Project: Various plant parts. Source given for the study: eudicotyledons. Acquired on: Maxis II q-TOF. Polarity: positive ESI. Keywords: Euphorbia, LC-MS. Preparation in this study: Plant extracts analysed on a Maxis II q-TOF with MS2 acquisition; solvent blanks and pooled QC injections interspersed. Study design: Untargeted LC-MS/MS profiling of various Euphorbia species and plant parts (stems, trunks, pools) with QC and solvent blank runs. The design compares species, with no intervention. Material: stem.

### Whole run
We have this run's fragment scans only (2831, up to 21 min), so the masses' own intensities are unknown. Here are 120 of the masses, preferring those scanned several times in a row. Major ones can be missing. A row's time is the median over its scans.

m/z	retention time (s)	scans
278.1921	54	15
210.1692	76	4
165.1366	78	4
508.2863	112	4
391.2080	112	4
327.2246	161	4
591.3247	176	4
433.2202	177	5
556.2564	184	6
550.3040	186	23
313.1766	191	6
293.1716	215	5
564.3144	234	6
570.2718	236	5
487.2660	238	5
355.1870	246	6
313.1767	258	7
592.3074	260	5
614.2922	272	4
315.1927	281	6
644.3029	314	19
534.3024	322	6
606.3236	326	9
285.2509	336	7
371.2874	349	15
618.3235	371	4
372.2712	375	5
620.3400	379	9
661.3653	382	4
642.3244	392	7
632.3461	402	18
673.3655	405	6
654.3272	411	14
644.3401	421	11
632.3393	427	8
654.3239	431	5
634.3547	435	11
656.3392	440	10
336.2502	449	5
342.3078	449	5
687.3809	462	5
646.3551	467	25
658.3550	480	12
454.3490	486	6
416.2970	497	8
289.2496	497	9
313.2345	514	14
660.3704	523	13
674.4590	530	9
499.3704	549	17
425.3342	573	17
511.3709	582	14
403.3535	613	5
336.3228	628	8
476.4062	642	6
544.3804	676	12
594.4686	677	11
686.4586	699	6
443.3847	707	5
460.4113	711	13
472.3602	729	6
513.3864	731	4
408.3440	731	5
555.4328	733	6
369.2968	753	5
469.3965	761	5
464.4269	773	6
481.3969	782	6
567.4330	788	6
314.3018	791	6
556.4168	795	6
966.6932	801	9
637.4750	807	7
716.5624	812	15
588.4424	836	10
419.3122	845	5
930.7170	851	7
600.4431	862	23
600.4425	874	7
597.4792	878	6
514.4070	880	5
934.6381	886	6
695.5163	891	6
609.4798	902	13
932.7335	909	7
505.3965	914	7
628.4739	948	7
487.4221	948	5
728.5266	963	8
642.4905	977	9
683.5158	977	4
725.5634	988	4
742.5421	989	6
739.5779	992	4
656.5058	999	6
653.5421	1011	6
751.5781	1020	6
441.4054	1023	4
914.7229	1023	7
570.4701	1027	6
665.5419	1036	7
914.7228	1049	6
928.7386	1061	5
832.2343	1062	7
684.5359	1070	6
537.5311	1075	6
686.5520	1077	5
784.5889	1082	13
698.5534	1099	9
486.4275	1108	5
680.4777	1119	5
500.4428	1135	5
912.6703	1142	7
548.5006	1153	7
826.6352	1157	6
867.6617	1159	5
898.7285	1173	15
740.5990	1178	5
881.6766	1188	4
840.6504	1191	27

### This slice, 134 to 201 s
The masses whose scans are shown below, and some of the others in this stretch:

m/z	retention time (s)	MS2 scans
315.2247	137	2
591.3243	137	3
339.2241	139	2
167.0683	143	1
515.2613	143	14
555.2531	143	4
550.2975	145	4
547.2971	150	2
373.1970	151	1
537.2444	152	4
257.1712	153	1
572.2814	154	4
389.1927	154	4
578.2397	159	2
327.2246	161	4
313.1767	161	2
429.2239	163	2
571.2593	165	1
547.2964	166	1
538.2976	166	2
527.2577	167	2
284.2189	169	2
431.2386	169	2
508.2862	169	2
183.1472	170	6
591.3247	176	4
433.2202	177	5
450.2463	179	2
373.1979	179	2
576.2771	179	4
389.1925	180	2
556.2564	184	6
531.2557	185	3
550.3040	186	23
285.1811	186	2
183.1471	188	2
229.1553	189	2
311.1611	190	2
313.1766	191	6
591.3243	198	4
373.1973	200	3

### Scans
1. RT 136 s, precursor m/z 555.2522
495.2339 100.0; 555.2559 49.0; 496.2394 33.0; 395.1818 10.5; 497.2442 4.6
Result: Precursor loses C2H4O2 to 495.2339. Candidate ion formulas, none certain: C38H35O4+ 0.16.

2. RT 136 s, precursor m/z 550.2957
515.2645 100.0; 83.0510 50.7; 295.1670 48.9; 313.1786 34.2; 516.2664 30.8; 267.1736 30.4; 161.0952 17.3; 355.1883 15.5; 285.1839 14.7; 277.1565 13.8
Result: Peaks explained: 515.2645 C29H39O8+, 313.1786 C20H25O3+, 295.1670 C20H23O2+. Tentatively CC=C(C)C(=O)OC1C(C)=CC23OC2(CC(C)C3OC(C)=O)C(=O)C(C)C(OC(C)=O)C2C(C1O)C2(C)C or a related isomer (C29H40O9, [M+NH4]+). Confidence 0.51.
Candidates for C29H40O9 [M+NH4]+, with the chance of each:
CC=C(C)C(=O)OC1C(C)=CC23OC2(CC(C)C3OC(C)=O)C(=O)C(C)C(OC(C)=O)C2C(C1O)C2(C)C 0.12
CC=C(C)C(=O)OC1C(O)C(C)=CC23OC2(CC(C)C3OC(C)=O)C(=O)C(C)C(OC(C)=O)C2C1C2(C)C 0.06
none of these 0.82

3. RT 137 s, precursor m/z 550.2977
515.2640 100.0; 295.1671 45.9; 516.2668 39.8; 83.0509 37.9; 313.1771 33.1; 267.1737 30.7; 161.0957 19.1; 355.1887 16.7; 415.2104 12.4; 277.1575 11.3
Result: Precursor loses H2O + NH3 to 515.2640. Assigned ions: 515.2640 C29H39O8+, 313.1771 C20H25O3+, 295.1671 C20H23O2+, 267.1737 C19H23O+, 161.0957 C11H13O+, 83.0509 C5H7O+. Tentatively CC=C(C)C(=O)OC1C(C)=CC23OC2(CC(C)C3OC(C)=O)C(=O)C(C)C(OC(C)=O)C2C(C1O)C2(C)C or a related isomer (C29H40O9, [M+NH4]+). Confidence 0.51.
Candidates for C29H40O9 [M+NH4]+, with the chance of each:
CC=C(C)C(=O)OC1C(C)=CC23OC2(CC(C)C3OC(C)=O)C(=O)C(C)C(OC(C)=O)C2C(C1O)C2(C)C 0.12
CC=C(C)C(=O)OC1C(O)C(C)=CC23OC2(CC(C)C3OC(C)=O)C(=O)C(C)C(OC(C)=O)C2C1C2(C)C 0.06
none of these 0.82

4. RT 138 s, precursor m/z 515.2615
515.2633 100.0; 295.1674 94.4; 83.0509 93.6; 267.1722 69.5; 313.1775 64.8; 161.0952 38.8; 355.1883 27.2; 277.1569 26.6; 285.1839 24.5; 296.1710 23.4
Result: Assigned product ions: 313.1775 C20H25O3+, 295.1674 C20H23O2+, 267.1722 C19H23O+, 161.0952 C11H13O+. Tentative composition C29H39O8+. Confidence 0.80.

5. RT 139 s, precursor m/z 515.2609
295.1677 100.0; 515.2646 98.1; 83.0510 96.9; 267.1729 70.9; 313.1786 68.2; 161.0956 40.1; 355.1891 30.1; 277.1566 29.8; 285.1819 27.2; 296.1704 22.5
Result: Fragments: 355.1891 C22H27O4+, 313.1786 C20H25O3+, 295.1677 C20H23O2+, 277.1566 C20H21O+, 267.1729 C19H23O+, 161.0956 C11H13O+. Tentative composition C29H39O8+. Confidence 0.80.

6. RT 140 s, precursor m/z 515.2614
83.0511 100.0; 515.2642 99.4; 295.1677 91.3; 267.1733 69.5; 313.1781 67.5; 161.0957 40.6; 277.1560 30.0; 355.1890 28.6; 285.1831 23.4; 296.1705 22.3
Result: Assigned ions: 295.1677 C20H23O2+, 267.1733 C19H23O+. Tentative composition C29H39O8+. Confidence 0.80.

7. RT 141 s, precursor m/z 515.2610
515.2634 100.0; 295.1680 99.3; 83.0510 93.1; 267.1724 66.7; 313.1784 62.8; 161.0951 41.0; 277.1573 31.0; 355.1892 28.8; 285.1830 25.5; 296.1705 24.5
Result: Fragments: 295.1680 C20H23O2+, 267.1724 C19H23O+. Tentative composition C29H39O8+. Confidence 0.80. Class: Prenol lipids.

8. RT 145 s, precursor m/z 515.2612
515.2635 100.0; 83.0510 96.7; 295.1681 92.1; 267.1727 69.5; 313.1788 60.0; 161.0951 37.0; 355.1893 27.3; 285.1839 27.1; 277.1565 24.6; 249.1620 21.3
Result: Fragments: 313.1788 C20H25O3+, 295.1681 C20H23O2+, 267.1727 C19H23O+, 161.0951 C11H13O+. Tentative composition C29H39O8+. Confidence 0.80. Class: Prenol lipids.

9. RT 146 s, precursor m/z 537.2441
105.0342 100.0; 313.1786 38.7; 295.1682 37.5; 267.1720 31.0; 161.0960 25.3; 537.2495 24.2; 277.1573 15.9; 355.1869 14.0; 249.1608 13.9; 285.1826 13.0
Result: Tentative composition C29H38NaO8+. Another ion of the same compound would help confirm this. Confidence 0.78.

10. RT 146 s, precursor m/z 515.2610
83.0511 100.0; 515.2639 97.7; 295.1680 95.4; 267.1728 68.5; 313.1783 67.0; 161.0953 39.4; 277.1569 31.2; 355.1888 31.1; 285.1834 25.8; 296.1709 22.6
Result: Fragments: 355.1888 C22H27O4+, 313.1783 C20H25O3+, 295.1680 C20H23O2+, 277.1569 C20H21O+, 267.1728 C19H23O+, 161.0953 C11H13O+. Tentative composition C29H39O8+. Confidence 0.80. Class: Prenol lipids.

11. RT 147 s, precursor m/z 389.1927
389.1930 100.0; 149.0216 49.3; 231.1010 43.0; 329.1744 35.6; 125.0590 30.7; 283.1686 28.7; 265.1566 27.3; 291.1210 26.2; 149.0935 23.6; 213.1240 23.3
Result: Precursor loses C2H4O2 to 329.1744.

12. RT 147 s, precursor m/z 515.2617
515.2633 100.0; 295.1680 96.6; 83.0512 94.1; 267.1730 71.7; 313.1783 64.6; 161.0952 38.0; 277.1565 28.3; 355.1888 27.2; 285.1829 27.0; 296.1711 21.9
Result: Peaks explained: 295.1680 C20H23O2+, 267.1730 C19H23O+. Tentative composition C29H39O8+. Confidence 0.80.

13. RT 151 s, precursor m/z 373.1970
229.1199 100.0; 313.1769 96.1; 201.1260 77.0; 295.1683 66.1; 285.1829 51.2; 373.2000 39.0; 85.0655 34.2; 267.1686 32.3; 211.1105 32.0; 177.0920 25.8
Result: Precursor loses C2H4O2 to 313.1769.

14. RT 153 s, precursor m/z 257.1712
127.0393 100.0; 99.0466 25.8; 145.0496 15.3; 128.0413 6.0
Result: Fragments: 145.0496 C6H9O4+, 127.0393 C6H7O3+. Tentative composition C14H25O4+. Confidence 0.67.

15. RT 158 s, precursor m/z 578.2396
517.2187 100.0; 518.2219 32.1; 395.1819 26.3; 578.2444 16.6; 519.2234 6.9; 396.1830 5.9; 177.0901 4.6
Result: Candidate ion formulas, none certain: C32H36NO9+ 0.25.

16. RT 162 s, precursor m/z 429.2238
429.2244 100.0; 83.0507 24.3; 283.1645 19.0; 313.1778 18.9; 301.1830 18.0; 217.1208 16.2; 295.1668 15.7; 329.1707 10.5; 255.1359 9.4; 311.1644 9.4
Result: Precursor loses C6H10O4 to 283.1645. By mass alone: 83.0507 C5H7O+.

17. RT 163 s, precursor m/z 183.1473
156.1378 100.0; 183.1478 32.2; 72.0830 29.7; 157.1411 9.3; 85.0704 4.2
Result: C10H19N2O+; most likely C10H18N2O as [M+H]+. No structure assigned. Confidence 0.99.
Candidates, with the chance of each:
N-(1-cyano-2-methylpropyl)-3-methylbutanamide, CC(C)CC(=O)NC(C#N)C(C)C as [M+H]+ 0.08
Valrocemide, CCCC(CCC)C(=O)NCC(N)=O as [M+H-H2O]+ 0.04
N-(1-cyano-2-methylpropyl)-2,2-dimethylpropanamide, CC(C)C(C#N)NC(=O)C(C)(C)C as [M+H]+ 0.04
none of these 0.84

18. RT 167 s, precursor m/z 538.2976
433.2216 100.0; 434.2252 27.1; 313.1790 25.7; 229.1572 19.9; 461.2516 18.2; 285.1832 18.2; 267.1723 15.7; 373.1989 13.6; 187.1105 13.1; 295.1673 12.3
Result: Assigned ions: 461.2516 C26H37O7+, 433.2216 C24H33O7+, 313.1790 C20H25O3+, 229.1572 C16H21O+. C28H44NO9+; most likely C28H40O9 as [M+NH4]+. No structure assigned. Confidence 0.99.

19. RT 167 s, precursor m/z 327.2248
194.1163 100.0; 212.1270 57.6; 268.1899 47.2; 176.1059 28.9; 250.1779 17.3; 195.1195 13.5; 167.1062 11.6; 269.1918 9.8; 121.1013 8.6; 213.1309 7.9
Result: Fragment formulas: 268.1899 C15H26NO3+, 212.1270 C11H18NO3+, 194.1163 C11H16NO2+, 176.1059 C11H14NO+. C17H31N2O4+; most likely C17H27NO4 as [M+NH4]+. No structure assigned. Confidence 0.98.

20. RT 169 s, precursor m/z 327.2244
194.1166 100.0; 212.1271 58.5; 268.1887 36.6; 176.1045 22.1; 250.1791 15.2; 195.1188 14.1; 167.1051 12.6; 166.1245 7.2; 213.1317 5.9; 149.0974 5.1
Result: Assigned product ions: 268.1887 C15H26NO3+, 250.1791 C15H24NO2+, 212.1271 C11H18NO3+, 194.1166 C11H16NO2+, 167.1051 C10H15O2+, 149.0974 C10H13O+. C17H31N2O4+; most likely C17H27NO4 as [M+NH4]+. No structure assigned. Confidence 0.97.

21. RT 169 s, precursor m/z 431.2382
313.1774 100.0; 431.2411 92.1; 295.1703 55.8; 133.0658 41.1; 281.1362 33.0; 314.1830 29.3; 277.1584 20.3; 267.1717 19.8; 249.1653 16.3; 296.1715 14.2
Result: Not annotated.

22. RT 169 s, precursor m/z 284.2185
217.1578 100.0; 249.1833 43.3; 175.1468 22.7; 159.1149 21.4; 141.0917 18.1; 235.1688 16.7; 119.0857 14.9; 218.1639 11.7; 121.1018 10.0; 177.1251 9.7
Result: Precursor loses H2O + NH3 to 249.1833. Peaks explained: 249.1833 C16H25O2+, 217.1578 C15H21O+, 175.1468 C13H19+, 141.0917 C8H13O2+. Tentative composition C16H30NO3+. Confidence 0.51.

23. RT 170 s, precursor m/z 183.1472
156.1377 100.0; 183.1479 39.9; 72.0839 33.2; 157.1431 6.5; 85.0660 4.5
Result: Peaks explained: 156.1377 C9H18NO+, 85.0660 C5H9O+. C10H19N2O+; most likely C10H18N2O as [M+H]+. No structure assigned. Confidence 0.99.

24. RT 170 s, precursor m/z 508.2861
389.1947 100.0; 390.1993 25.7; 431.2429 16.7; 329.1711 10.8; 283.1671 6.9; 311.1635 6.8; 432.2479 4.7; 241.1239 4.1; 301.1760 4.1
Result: Peaks explained: 431.2429 C25H35O6+, 389.1947 C22H29O6+, 329.1711 C20H25O4+, 301.1760 C19H25O3+, 283.1671 C19H23O2+, 241.1239 C16H17O2+. Tentative composition C27H42NO8+. Confidence 0.51.

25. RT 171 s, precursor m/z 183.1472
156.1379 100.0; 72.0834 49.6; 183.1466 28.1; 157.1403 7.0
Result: C10H19N2O+; most likely C10H18N2O as [M+H]+. No structure assigned. Confidence 0.99.
Candidates, with the chance of each:
N-(1-cyano-2-methylpropyl)-3-methylbutanamide, CC(C)CC(=O)NC(C#N)C(C)C as [M+H]+ 0.08
Valrocemide, CCCC(CCC)C(=O)NCC(N)=O as [M+H-H2O]+ 0.04
N-(1-cyano-2-methylpropyl)-2,2-dimethylpropanamide, CC(C)C(C#N)NC(=O)C(C)(C)C as [M+H]+ 0.04
none of these 0.84

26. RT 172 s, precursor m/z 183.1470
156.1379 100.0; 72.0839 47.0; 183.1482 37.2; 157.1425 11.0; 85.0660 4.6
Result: Fragments: 156.1379 C9H18NO+, 85.0660 C5H9O+. C10H19N2O+; most likely C10H18N2O as [M+H]+. No structure assigned. Confidence 0.99.
Candidates, with the chance of each:
N-(1-cyano-2-methylpropyl)-3-methylbutanamide, CC(C)CC(=O)NC(C#N)C(C)C as [M+H]+ 0.08
Valrocemide, CCCC(CCC)C(=O)NCC(N)=O as [M+H-H2O]+ 0.04
N-(1-cyano-2-methylpropyl)-2,2-dimethylpropanamide, CC(C)C(C#N)NC(=O)C(C)(C)C as [M+H]+ 0.04
none of these 0.84

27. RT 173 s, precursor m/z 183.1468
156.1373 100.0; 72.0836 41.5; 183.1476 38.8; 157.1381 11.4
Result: C10H19N2O+; most likely C10H18N2O as [M+H]+. No structure assigned. Confidence 0.99.
Candidates, with the chance of each:
N-(1-cyano-2-methylpropyl)-3-methylbutanamide, CC(C)CC(=O)NC(C#N)C(C)C as [M+H]+ 0.08
Valrocemide, CCCC(CCC)C(=O)NCC(N)=O as [M+H-H2O]+ 0.04
N-(1-cyano-2-methylpropyl)-2,2-dimethylpropanamide, CC(C)C(C#N)NC(=O)C(C)(C)C as [M+H]+ 0.04
none of these 0.84

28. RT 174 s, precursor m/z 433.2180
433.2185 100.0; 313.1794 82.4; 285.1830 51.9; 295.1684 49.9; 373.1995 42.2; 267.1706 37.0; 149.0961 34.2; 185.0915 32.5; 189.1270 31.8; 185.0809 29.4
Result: Precursor loses C2H4O2 to 373.1995. Fragment formulas: 373.1995 C22H29O5+, 313.1794 C20H25O3+, 295.1684 C20H23O2+, 285.1830 C19H25O2+. C24H33O7+; most likely C24H32O7 as [M+H]+. No structure assigned. Confidence 0.86.

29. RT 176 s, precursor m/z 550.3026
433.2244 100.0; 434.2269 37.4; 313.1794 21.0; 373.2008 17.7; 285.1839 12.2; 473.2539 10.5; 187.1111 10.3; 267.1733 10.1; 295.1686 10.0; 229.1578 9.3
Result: Assigned ions: 473.2539 C27H37O7+, 373.2008 C22H29O5+, 313.1794 C20H25O3+, 285.1839 C19H25O2+. Composition C29H44NO9+; not identified further. Confidence 1.00.

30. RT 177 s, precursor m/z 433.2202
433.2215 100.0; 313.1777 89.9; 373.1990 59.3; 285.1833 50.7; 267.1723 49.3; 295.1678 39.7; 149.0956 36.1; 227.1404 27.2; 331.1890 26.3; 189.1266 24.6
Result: Assigned product ions: 373.1990 C22H29O5+, 313.1777 C20H25O3+, 285.1833 C19H25O2+. C24H33O7+; most likely C24H32O7 as [M+H]+. No structure assigned. Confidence 0.90. Class: Prenol lipids.

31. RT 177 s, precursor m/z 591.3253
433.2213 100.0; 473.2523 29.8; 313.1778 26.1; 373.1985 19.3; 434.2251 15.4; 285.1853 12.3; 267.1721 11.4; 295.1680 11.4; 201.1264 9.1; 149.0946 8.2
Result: Composition C31H47N2O9+; not identified further. Another ion of the same compound would help confirm this. Confidence 0.94.

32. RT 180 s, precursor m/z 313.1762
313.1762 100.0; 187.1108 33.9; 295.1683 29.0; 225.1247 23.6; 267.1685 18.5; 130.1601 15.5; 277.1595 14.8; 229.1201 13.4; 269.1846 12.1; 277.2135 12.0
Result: Precursor loses CO2 to 269.1846, CH2O2 to 267.1685. Tentative composition C20H25O3+. A better scan would help confirm this.

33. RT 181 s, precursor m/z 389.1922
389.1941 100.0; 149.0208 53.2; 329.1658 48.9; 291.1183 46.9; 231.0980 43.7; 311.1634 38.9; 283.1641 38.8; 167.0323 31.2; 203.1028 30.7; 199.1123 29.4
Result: Tentative composition C22H29O6+. A better scan would help confirm this. Much of the strong signal is not assigned to this ion.

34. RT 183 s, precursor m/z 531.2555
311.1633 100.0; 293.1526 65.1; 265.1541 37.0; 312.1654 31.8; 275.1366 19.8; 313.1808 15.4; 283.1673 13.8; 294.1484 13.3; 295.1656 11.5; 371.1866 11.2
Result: Tentative composition C29H39O9+. Another ion of the same compound would help confirm this. Confidence 0.77.

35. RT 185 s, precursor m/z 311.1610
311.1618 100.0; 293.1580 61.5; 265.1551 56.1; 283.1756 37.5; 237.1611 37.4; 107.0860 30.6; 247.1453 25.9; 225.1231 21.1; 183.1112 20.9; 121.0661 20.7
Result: Precursor loses CH2O2 to 265.1551, CH2O2 + H2O to 247.1453, C2H2O3 to 237.1611. Tentative composition C20H23O3+. A better scan would help confirm this.

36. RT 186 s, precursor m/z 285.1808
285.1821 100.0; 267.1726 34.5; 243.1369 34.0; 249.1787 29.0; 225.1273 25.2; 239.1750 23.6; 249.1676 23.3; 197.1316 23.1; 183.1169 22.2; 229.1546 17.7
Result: Precursor loses CH2O2 to 239.1750.

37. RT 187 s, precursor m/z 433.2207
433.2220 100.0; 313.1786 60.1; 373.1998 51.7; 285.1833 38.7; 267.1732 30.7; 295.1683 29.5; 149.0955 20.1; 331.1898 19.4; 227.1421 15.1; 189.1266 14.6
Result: Assigned ions: 373.1998 C22H29O5+, 313.1786 C20H25O3+, 295.1683 C20H23O2+, 285.1833 C19H25O2+, 267.1732 C19H23O+, 149.0955 C10H13O+. C24H33O7+; most likely C24H32O7 as [M+H]+. No structure assigned. Confidence 0.90.

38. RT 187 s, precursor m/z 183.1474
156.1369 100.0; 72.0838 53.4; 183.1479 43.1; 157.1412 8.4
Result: C10H19N2O+; most likely C10H18N2O as [M+H]+. No structure assigned. Confidence 0.99.
Candidates, with the chance of each:
N-(1-cyano-2-methylpropyl)-3-methylbutanamide, CC(C)CC(=O)NC(C#N)C(C)C as [M+H]+ 0.08
Valrocemide, CCCC(CCC)C(=O)NCC(N)=O as [M+H-H2O]+ 0.04
N-(1-cyano-2-methylpropyl)-2,2-dimethylpropanamide, CC(C)C(C#N)NC(=O)C(C)(C)C as [M+H]+ 0.04
none of these 0.84

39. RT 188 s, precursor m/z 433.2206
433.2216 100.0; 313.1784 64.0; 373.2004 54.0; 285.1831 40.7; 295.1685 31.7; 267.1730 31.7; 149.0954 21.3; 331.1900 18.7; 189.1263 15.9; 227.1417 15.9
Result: Fragments: 373.2004 C22H29O5+, 313.1784 C20H25O3+. C24H33O7+; most likely C24H32O7 as [M+H]+. No structure assigned. Confidence 0.90.

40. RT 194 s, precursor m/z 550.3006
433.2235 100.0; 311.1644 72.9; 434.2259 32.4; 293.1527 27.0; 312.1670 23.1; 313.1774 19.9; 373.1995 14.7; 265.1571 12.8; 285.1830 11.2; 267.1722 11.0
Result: Fragments: 433.2235 C24H33O7+, 311.1644 C20H23O3+. C29H44NO9+; most likely C29H40O9 as [M+NH4]+. No structure assigned. Confidence 0.79.

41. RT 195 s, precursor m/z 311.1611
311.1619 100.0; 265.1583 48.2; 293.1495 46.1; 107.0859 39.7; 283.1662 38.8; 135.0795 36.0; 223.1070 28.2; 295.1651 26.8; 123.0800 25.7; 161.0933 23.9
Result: Precursor loses H2O to 293.1495, CO to 283.1662. Tentative composition C20H23O3+. A better scan would help confirm this. Confidence 0.89.

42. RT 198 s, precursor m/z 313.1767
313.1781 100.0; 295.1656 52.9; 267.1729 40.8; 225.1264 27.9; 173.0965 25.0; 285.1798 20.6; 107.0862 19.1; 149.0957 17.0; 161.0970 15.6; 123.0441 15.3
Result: Precursor loses H2O to 295.1656, CO to 285.1798, CH2O2 to 267.1729. Tentative composition C20H25O3+. A better scan would help confirm this. Confidence 0.76.

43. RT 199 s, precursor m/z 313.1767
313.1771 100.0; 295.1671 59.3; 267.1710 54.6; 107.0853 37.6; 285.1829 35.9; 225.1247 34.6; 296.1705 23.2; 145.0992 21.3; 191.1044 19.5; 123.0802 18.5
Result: Composition C20H25O3+; not identified further. Possibly formed in the source. Confidence 0.92.

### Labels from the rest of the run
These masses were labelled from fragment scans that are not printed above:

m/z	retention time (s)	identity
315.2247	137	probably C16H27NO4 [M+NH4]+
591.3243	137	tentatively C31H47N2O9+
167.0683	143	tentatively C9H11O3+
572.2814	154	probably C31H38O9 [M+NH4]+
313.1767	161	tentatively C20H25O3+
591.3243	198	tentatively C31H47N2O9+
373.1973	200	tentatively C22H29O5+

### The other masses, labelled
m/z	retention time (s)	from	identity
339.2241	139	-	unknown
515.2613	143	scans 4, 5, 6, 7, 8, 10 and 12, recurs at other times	tentatively C29H39O8+ (perhaps background, or a peak's tail)
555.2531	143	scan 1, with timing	probably [M+Na]+ of the molecule that gives 550.2975 (C29H40O9)
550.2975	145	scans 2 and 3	tentatively CC=C(C)C(=O)OC1C(C)=CC23OC2(CC(C)C3OC(C)=O)C(=O)C(C)C(OC(C)=O)C2C(C1O)C2(C)C or an isomer, C29H40O9 [M+NH4]+
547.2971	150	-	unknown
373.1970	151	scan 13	unknown
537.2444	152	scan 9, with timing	tentatively C29H38NaO8+, though it may just be [M+H-H2O]+ of the molecule that gives 572.2814 (C31H38O9)
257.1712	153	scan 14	tentatively C14H25O4+
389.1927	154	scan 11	unknown
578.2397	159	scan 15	unknown
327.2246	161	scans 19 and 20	probably C17H27NO4 [M+NH4]+
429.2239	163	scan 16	unknown
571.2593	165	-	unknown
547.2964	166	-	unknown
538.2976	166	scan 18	probably C28H40O9 [M+NH4]+
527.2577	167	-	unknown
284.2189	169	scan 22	tentatively C16H30NO3+
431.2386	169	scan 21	unknown
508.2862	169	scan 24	tentatively C27H42NO8+
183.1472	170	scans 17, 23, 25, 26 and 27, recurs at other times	probably C10H18N2O [M+H]+ (perhaps background, or a peak's tail)
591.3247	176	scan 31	probably C31H47N2O9+
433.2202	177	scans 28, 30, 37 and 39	probably C24H32O7 [M+H]+
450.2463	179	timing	probably [M+NH4]+ of the molecule that gives 433.2202 (C24H32O7)
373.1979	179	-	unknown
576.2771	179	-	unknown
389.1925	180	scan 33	tentatively C22H29O6+ (the spectrum may be mixed)
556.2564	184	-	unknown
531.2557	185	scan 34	tentatively C29H39O9+
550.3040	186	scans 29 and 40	probably C29H40O9 [M+NH4]+
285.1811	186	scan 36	unknown
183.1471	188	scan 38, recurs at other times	probably C10H18N2O [M+H]+ (perhaps background, or a peak's tail)
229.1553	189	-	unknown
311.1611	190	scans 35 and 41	tentatively C20H23O3+
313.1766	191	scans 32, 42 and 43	tentatively C20H25O3+

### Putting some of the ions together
- At 145 s, 2 masses probably come from one molecule, tentatively CC=C(C)C(=O)OC1C(C)=CC23OC2(CC(C)C3OC(C)=O)C(=O)C(C)C(OC(C)=O)C2C(C1O)C2(C)C or an isomer (C29H40O9): 550.2975 [M+NH4]+ and 555.2531 [M+Na]+.
- At 177 s, 2 masses probably come from one molecule, C24H32O7: 433.2202 [M+H]+ and 450.2463 [M+NH4]+.